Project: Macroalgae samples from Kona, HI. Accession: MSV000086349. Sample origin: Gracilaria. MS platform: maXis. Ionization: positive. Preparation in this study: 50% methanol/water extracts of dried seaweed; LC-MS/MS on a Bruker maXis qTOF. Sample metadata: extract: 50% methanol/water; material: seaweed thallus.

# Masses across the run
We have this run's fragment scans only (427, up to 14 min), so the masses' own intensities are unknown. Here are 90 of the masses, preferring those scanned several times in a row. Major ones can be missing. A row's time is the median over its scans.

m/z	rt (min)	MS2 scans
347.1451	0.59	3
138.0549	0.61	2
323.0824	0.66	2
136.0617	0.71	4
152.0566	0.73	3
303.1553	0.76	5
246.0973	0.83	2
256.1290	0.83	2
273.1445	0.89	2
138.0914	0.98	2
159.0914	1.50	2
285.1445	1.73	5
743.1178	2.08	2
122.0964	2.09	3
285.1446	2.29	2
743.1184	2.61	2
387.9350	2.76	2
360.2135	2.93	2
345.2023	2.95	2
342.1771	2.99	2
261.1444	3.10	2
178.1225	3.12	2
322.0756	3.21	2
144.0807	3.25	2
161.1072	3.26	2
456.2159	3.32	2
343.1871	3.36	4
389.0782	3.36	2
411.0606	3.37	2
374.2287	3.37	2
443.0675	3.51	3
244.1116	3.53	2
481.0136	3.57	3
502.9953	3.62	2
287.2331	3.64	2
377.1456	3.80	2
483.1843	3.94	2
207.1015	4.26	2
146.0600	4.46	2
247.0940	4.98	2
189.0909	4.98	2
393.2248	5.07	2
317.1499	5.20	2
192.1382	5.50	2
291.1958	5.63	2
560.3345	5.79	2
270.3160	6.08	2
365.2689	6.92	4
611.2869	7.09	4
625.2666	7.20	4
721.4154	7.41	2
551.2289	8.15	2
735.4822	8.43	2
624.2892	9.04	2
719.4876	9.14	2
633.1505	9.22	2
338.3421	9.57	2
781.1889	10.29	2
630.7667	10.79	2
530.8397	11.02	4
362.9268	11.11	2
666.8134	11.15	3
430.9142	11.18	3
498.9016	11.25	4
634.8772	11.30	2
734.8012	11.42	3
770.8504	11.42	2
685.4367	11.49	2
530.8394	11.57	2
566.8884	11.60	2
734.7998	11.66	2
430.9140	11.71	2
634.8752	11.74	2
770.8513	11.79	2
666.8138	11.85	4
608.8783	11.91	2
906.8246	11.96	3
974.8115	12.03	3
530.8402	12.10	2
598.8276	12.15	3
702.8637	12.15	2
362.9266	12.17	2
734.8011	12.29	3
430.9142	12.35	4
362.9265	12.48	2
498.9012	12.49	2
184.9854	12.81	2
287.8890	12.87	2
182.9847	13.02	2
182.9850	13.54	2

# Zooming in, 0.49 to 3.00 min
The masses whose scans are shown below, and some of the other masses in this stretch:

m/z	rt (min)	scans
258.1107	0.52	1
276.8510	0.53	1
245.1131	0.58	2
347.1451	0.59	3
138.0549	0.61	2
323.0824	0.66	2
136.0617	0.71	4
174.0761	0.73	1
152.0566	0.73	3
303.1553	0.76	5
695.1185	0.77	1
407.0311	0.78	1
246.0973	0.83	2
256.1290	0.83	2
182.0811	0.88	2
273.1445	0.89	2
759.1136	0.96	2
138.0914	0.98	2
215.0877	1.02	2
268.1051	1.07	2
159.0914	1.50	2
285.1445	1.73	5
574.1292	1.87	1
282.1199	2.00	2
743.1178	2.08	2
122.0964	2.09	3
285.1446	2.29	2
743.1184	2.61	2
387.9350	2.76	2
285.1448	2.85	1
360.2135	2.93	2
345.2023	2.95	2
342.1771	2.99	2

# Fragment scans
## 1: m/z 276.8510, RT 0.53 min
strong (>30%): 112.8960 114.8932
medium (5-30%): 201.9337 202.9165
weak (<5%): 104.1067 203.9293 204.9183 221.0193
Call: Likely inorganic or metal-containing ion.

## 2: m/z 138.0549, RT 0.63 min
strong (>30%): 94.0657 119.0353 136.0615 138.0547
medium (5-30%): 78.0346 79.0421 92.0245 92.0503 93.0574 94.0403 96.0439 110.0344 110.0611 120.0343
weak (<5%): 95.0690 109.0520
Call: Composition C7H8NO2+; not identified further.

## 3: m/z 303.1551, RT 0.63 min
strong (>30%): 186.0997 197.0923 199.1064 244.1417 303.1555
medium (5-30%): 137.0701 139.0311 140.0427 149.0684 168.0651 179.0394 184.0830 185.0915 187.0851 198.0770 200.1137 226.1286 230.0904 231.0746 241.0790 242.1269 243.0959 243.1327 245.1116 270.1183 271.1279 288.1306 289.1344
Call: [M+H]+ of C13H22N2O6; a weak lead is COC1=C(NCC(C)O)CC(O)(CO)CC1=NCC(=O)O or something close to it. Class: Carboxylic acids and derivatives.
Assigned peaks: 137.0701 C7H9N2O+; 168.0651 C8H10NO3+; 185.0915 C8H13N2O3+; 197.0923 C9H13N2O3+; 226.1286 C8H20NO6+ (C5H3N lost); 230.0904 C9H14N2O5+•; 271.1279 C12H19N2O5+ (CH4O lost); 288.1306 C12H20N2O6+•; 303.1555 C13H23N2O6+ precursor

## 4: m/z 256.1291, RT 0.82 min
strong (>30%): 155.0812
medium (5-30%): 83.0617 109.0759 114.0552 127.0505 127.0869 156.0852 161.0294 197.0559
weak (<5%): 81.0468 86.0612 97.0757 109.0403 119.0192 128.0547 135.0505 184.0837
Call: Likely formula C11H17N3O4 ([M+H]+, ion C11H18N3O4+).
Assigned peaks: 97.0757 C5H9N2+; 109.0403 C5H5N2O+; 109.0759 C6H9N2+; 114.0552 C5H8NO2+; 127.0505 C5H7N2O2+; 127.0869 C6H11N2O+; 155.0812 C7H11N2O2+; 197.0559 C8H9N2O4+ (C3H9N lost)

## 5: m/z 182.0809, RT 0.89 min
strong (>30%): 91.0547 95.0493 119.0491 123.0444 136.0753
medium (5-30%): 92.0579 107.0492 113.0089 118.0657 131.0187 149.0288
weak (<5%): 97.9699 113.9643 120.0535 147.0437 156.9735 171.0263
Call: Tentative: Tyrosine (C9H11NO3, [M+H]+), O=C(O)C(N)Cc1ccc(O)cc1, or a close isomer.
Assigned peaks: 91.0547 C7H7+ (C2H5NO3 lost); 95.0493 C6H7O+ (C3H5NO2 lost); 107.0492 C7H7O+ (C2H5NO2 lost); 119.0491 C8H7O+ (CH5NO2 lost); 123.0444 C7H7O2+ (C2H5NO lost); 136.0753 C8H10NO+ (CH2O2 lost); 147.0437 C9H7O2+ (H2O + NH3 lost)

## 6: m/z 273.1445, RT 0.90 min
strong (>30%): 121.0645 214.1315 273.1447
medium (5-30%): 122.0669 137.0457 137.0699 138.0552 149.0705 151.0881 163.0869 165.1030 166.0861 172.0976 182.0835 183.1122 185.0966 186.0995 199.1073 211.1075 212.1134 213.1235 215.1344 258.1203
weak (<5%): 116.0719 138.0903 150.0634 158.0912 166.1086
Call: Tentatively CCNC1=C(OC)C(=NCC(=O)O)CC(O)(CO)C1 (C12H20N2O5, [M+H]+).
Structure candidates for C12H20N2O5 [M+H]+, most likely first: CCNC1=C(OC)C(=NCC(=O)O)CC(O)(CO)C1 (0.52); something else (0.48)
Assigned peaks: 121.0645 C8H9O+; 137.0699 C7H9N2O+; 138.0552 C7H8NO2+; 138.0903 C8H12NO+; 149.0705 C8H9N2O+; 163.0869 C9H11N2O+; 165.1030 C9H13N2O+; 166.0861 C9H12NO2+; 172.0976 C8H14NO3+; 183.1122 C9H15N2O2+ (C3H6O3 lost); 199.1073 C9H15N2O3+ (C3H6O2 lost); 211.1075 C10H15N2O3+ (C2H6O2 lost); 213.1235 C10H17N2O3+ (C2H4O2 lost); 258.1203 C11H18N2O5+•; 273.1447 C12H21N2O5+ precursor

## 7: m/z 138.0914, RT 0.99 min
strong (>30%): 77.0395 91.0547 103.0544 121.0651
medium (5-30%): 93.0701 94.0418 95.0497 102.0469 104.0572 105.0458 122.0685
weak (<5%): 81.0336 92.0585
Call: [M+H]+, C8H11NO, NCCc1ccc(O)cc1, Tyramine [level 2]. Compound class: Benzenoids / Benzene and substituted derivatives.
Assigned peaks: 77.0395 C6H5+ phenyl; 91.0547 C7H7+ benzyl/tropylium; 93.0701 C7H9+ (CH3NO lost); 95.0497 C6H7O+ (C2H5N lost); 103.0544 C8H7+ (H2O + NH3 lost); 121.0651 C8H9O+ (NH3 lost)

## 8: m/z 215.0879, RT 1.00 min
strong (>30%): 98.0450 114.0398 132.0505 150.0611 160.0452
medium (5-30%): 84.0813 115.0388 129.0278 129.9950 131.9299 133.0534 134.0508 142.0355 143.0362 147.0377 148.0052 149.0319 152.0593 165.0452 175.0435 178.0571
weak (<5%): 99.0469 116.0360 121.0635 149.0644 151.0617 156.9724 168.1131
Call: No annotation.

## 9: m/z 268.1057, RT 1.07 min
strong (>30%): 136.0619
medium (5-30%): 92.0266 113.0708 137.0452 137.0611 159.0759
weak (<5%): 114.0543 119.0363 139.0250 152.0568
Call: By mass alone: 159.0759 C6H11N2O3+, 136.0619 C5H6N5+, 113.0708 C5H9N2O+. Possible markers: 136.0619 (protonated adenine).

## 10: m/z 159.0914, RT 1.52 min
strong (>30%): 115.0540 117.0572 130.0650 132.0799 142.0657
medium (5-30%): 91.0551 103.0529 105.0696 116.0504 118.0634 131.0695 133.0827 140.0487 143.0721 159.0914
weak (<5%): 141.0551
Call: Likely formula C10H10N2 ([M+H]+, ion C10H11N2+). Class: Indoles and derivatives.
Structure candidates for C10H10N2 [M+H]+, most likely first: 1,2,3,4-tetrahydropyrrolo[2,3-b]indole, c1ccc2c3c([nH]c2c1)NCC3 (0.39); 3-(aziridin-2-yl)-1H-indole, c1ccc2c(C3CN3)c[nH]c2c1 (0.10); 2-(1H-indol-3-yl)ethanimine, N=CCc1c[nH]c2ccccc12 (0.06); something else (0.45)
Assigned peaks: 91.0551 C7H7+ (C3H4N2 lost); 105.0696 C8H9+ (C2H2N2 lost); 115.0540 C9H7+ (CH4N2 lost); 117.0572 C8H7N+•; 130.0650 C9H8N+ (CH3N lost); 132.0799 C9H10N+ (HCN lost); 142.0657 C10H8N+ (NH3 lost); 143.0721 C10H9N+•; 159.0914 C10H11N2+ precursor

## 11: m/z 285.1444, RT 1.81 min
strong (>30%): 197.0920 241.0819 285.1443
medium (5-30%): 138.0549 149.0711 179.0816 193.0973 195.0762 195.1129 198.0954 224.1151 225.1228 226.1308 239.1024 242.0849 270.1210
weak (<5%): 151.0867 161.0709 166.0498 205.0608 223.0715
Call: C13H20N2O5, [M+H]+: Palythene or an isomer (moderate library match). CC=CNC1=C(OC)C(=NCC(=O)O)CC(O)(CO)C1 Ambiguous: CCC=NC1=C(OC)C(=NCC(=O)O)CC(O)(CO)C1 fits too. Class: Organic acids and derivatives / Carboxylic acids and derivatives.
Assigned peaks: 138.0549 C7H8NO2+; 179.0816 C9H11N2O2+; 195.1129 C10H15N2O2+ (C3H6O3 lost); 197.0920 C9H13N2O3+ (C4H8O2 lost); 226.1308 C11H18N2O3+•; 239.1024 C11H15N2O4+ (C2H6O lost); 241.0819 C10H13N2O5+ (C3H8 lost); 270.1210 C12H18N2O5+•; 285.1443 C13H21N2O5+ precursor

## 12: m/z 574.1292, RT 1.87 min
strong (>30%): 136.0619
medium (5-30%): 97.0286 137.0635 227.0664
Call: Likely formula C19H24N7O12P ([M+H]+, ion C19H25N7O12P+).
Structure candidates for C19H24N7O12P [M+H]+, most likely first: Nc1ncnc2c1ncn2C1OC(CO)C(OP(=O)(O)OCC2OC(n3ccc(=O)[nH]c3=O)C(O)C2O)C1O (0.25); Uridylyladenosine, Nc1ncnc2c1ncn2C1OC(COP(=O)(O)OC2C(CO)OC(n3ccc(=O)[nH]c3=O)C2O)C(O)C1O (0.17); something else (0.58)
Assigned peaks: 97.0286 C5H5O2+; 136.0619 C5H6N5+; 227.0664 C9H11N2O5+

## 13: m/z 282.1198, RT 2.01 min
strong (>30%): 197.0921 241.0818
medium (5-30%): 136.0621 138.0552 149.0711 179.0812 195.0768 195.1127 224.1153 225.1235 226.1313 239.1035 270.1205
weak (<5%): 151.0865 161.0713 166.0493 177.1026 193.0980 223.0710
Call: Best ion formula, uncertain: C11H16N5O4+.
Assigned peaks: 136.0621 C5H6N5+; 138.0552 C7H8NO2+; 149.0711 C8H9N2O+; 179.0812 C9H11N2O2+; 193.0980 C10H13N2O2+ (CH3N3O2 lost); 195.0768 C9H11N2O3+ (C2H5N3O lost); 195.1127 C10H15N2O2+ (CHN3O2 lost); 197.0921 C9H13N2O3+ (C2H3N3O lost)

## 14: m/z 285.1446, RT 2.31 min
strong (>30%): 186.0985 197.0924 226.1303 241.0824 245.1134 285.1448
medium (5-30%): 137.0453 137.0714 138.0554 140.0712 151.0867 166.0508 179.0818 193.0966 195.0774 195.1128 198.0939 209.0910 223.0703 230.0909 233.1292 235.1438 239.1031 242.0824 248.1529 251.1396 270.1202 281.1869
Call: Likely formula C13H20N2O5 ([M+H]+, ion C13H21N2O5+). Class: Carboxylic acids and derivatives.
Structure candidates for C13H20N2O5 [M+H]+, most likely first: Palythene, CC=CNC1=C(OC)C(=NCC(=O)O)CC(O)(CO)C1 (0.45); something else (0.55)
Assigned peaks: 137.0453 C4H9O5+; 137.0714 C7H9N2O+; 138.0554 C7H8NO2+; 140.0712 C7H10NO2+; 151.0867 C8H11N2O+; 179.0818 C9H11N2O2+; 193.0966 C10H13N2O2+ (C3H8O3 lost); 195.1128 C10H15N2O2+ (C3H6O3 lost); 197.0924 C9H13N2O3+ (C4H8O2 lost); 209.0910 C10H13N2O3+ (C3H8O2 lost); 223.0703 C10H11N2O4+; 226.1303 C11H18N2O3+•; 239.1031 C11H15N2O4+ (C2H6O lost); 241.0824 C10H13N2O5+ (C3H8 lost); 245.1134 C10H17N2O5+ (C3H4 lost); 270.1202 C12H18N2O5+•; 285.1448 C13H21N2O5+ precursor

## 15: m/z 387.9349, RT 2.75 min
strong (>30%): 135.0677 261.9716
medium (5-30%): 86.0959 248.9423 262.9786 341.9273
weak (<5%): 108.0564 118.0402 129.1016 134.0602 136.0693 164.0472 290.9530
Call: By mass alone: 86.0959 C5H12N+. Tentative formulas, best first: C11H13BrCl2NO5+ 0.18.

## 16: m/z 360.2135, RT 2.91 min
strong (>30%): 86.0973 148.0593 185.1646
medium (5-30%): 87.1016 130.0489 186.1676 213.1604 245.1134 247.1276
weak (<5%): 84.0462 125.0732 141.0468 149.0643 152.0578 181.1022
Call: Best ion formula, uncertain: C16H30N3O6+. A better scan would help confirm this.
Structure candidates for C16H29N3O6 [M+H]+, most likely first: Leu-Val-Glu, CC(C)CC(N)C(=O)NC(C(=O)NC(CCC(=O)O)C(=O)O)C(C)C (0.11); Ile-Val-Glu, CCC(C)C(N)C(=O)NC(C(=O)NC(CCC(=O)O)C(=O)O)C(C)C (0.03); Val-Leu-Glu, CC(C)CC(NC(=O)C(N)C(C)C)C(=O)NC(CCC(=O)O)C(=O)O (0.03); something else (0.83)
Assigned peaks: 86.0973 C5H12N+; 130.0489 C5H8NO3+; 185.1646 C10H21N2O+; 213.1604 C11H21N2O2+; 245.1134 C10H17N2O5+

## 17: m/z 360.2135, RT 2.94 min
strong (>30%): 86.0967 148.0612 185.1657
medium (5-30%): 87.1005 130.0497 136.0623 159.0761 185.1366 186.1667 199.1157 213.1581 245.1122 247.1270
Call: Likely formula C16H29N3O6 ([M+H]+, ion C16H30N3O6+). Class: Polypeptides.
Structure candidates for C16H29N3O6 [M+H]+, most likely first: Leu-Val-Glu, CC(C)CC(N)C(=O)NC(C(=O)NC(CCC(=O)O)C(=O)O)C(C)C (0.18); Ile-Val-Glu, CCC(C)C(N)C(=O)NC(C(=O)NC(CCC(=O)O)C(=O)O)C(C)C (0.09); Val-Leu-Glu, CC(C)CC(NC(=O)C(N)C(C)C)C(=O)NC(CCC(=O)O)C(=O)O (0.04); something else (0.69)
Assigned peaks: 86.0967 C5H12N+; 130.0497 C5H8NO3+; 148.0612 C5H10NO4+; 159.0761 C6H11N2O3+; 185.1657 C10H21N2O+; 245.1122 C10H17N2O5+

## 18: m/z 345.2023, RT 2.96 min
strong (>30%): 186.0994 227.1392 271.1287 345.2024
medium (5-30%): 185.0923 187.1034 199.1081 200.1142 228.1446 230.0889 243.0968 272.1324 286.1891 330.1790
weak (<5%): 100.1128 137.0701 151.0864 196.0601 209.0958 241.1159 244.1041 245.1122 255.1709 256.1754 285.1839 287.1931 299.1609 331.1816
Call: Likely formula C16H28N2O6 ([M+H]+, ion C16H29N2O6+). Class: Carboxylic acids and derivatives.
Assigned peaks: 100.1128 C6H14N+; 137.0701 C7H9N2O+; 151.0864 C8H11N2O+; 185.0923 C8H13N2O3+; 199.1081 C9H15N2O3+; 227.1392 C11H19N2O3+; 230.0889 C9H14N2O5+•; 243.0968 C10H15N2O5+; 245.1122 C10H17N2O5+; 255.1709 C13H23N2O3+ (C3H6O3 lost); 271.1287 C12H19N2O5+ (C4H10O lost); 299.1609 C14H23N2O5+ (C2H6O lost); 330.1790 C15H26N2O6+•; 345.2024 C16H29N2O6+ precursor

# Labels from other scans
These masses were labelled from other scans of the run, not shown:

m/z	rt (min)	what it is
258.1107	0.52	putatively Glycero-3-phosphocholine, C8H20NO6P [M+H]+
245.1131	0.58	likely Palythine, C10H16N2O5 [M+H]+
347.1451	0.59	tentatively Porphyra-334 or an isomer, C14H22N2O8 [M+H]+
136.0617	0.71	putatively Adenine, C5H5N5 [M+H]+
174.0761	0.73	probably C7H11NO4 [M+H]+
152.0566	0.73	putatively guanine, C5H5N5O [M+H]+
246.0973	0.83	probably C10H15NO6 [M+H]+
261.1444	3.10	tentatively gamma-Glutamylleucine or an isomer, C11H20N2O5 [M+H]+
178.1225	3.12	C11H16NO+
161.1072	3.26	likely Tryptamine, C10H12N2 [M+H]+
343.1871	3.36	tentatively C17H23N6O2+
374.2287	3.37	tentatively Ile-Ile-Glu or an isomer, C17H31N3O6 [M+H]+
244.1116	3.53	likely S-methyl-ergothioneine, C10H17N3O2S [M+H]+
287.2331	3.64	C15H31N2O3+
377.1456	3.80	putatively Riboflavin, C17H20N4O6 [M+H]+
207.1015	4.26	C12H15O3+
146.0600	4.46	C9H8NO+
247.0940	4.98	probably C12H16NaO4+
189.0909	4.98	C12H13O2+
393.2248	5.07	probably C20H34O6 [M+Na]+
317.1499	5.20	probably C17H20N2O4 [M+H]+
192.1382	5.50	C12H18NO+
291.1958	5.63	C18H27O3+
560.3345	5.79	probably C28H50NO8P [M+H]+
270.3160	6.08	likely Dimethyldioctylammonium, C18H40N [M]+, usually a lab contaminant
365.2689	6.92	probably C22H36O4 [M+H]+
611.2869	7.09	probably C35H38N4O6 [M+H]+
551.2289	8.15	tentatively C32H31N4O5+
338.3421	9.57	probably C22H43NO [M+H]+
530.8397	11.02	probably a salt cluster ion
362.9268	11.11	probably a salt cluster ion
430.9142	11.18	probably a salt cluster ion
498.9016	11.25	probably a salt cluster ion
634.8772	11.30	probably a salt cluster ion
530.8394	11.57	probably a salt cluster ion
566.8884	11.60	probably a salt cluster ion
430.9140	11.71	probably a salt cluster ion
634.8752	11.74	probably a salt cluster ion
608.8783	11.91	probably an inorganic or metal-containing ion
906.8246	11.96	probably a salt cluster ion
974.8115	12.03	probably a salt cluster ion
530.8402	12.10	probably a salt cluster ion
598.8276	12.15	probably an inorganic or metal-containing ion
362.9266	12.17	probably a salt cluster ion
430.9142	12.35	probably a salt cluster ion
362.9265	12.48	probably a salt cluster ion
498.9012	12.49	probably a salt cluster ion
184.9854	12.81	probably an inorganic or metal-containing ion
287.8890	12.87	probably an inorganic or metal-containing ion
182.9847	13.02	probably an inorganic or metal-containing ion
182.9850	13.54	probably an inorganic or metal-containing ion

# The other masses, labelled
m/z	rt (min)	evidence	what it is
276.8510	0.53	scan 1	probably an inorganic or metal-containing ion
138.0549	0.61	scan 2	probably C7H8NO2+
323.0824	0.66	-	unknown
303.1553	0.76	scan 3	tentatively COC1=C(NCC(C)O)CC(O)(CO)CC1=NCC(=O)O or an isomer, C13H22N2O6 [M+H]+
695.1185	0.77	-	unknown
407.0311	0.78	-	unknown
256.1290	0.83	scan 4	probably C11H17N3O4 [M+H]+
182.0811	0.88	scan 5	tentatively Tyrosine or an isomer, C9H11NO3 [M+H]+
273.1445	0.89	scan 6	tentatively CCNC1=C(OC)C(=NCC(=O)O)CC(O)(CO)C1, C12H20N2O5 [M+H]+
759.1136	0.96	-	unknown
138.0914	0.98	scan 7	putatively Tyramine, C8H11NO [M+H]+
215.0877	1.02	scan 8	unknown
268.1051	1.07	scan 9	unknown
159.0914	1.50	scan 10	probably C10H10N2 [M+H]+
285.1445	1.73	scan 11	tentatively Palythene or an isomer, C13H20N2O5 [M+H]+
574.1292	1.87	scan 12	probably C19H24N7O12P [M+H]+
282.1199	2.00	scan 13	tentatively C11H16N5O4+
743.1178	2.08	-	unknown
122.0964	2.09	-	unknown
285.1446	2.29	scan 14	probably C13H20N2O5 [M+H]+
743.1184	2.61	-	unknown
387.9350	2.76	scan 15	unknown
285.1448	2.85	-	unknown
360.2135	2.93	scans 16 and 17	probably C16H29N3O6 [M+H]+
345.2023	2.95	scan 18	probably C16H28N2O6 [M+H]+
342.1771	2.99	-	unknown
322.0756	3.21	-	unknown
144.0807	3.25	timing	probably [M+H-NH3]+ of the molecule that gives 161.1072 (likely Tryptamine)
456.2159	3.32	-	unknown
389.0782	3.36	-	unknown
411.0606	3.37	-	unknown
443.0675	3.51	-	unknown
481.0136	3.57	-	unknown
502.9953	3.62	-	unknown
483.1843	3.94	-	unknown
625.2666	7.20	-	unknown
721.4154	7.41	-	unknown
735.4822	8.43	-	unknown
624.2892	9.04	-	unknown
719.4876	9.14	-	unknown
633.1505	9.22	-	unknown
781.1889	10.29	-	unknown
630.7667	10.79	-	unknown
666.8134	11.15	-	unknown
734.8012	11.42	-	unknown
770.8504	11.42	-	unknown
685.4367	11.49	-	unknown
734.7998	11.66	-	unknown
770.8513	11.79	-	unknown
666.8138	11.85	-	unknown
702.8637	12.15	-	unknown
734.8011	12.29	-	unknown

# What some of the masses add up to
- At 3.26 min, 2 masses probably come from one molecule, likely Tryptamine (C10H12N2): 161.1072 [M+H]+ and 144.0807 [M+H-NH3]+.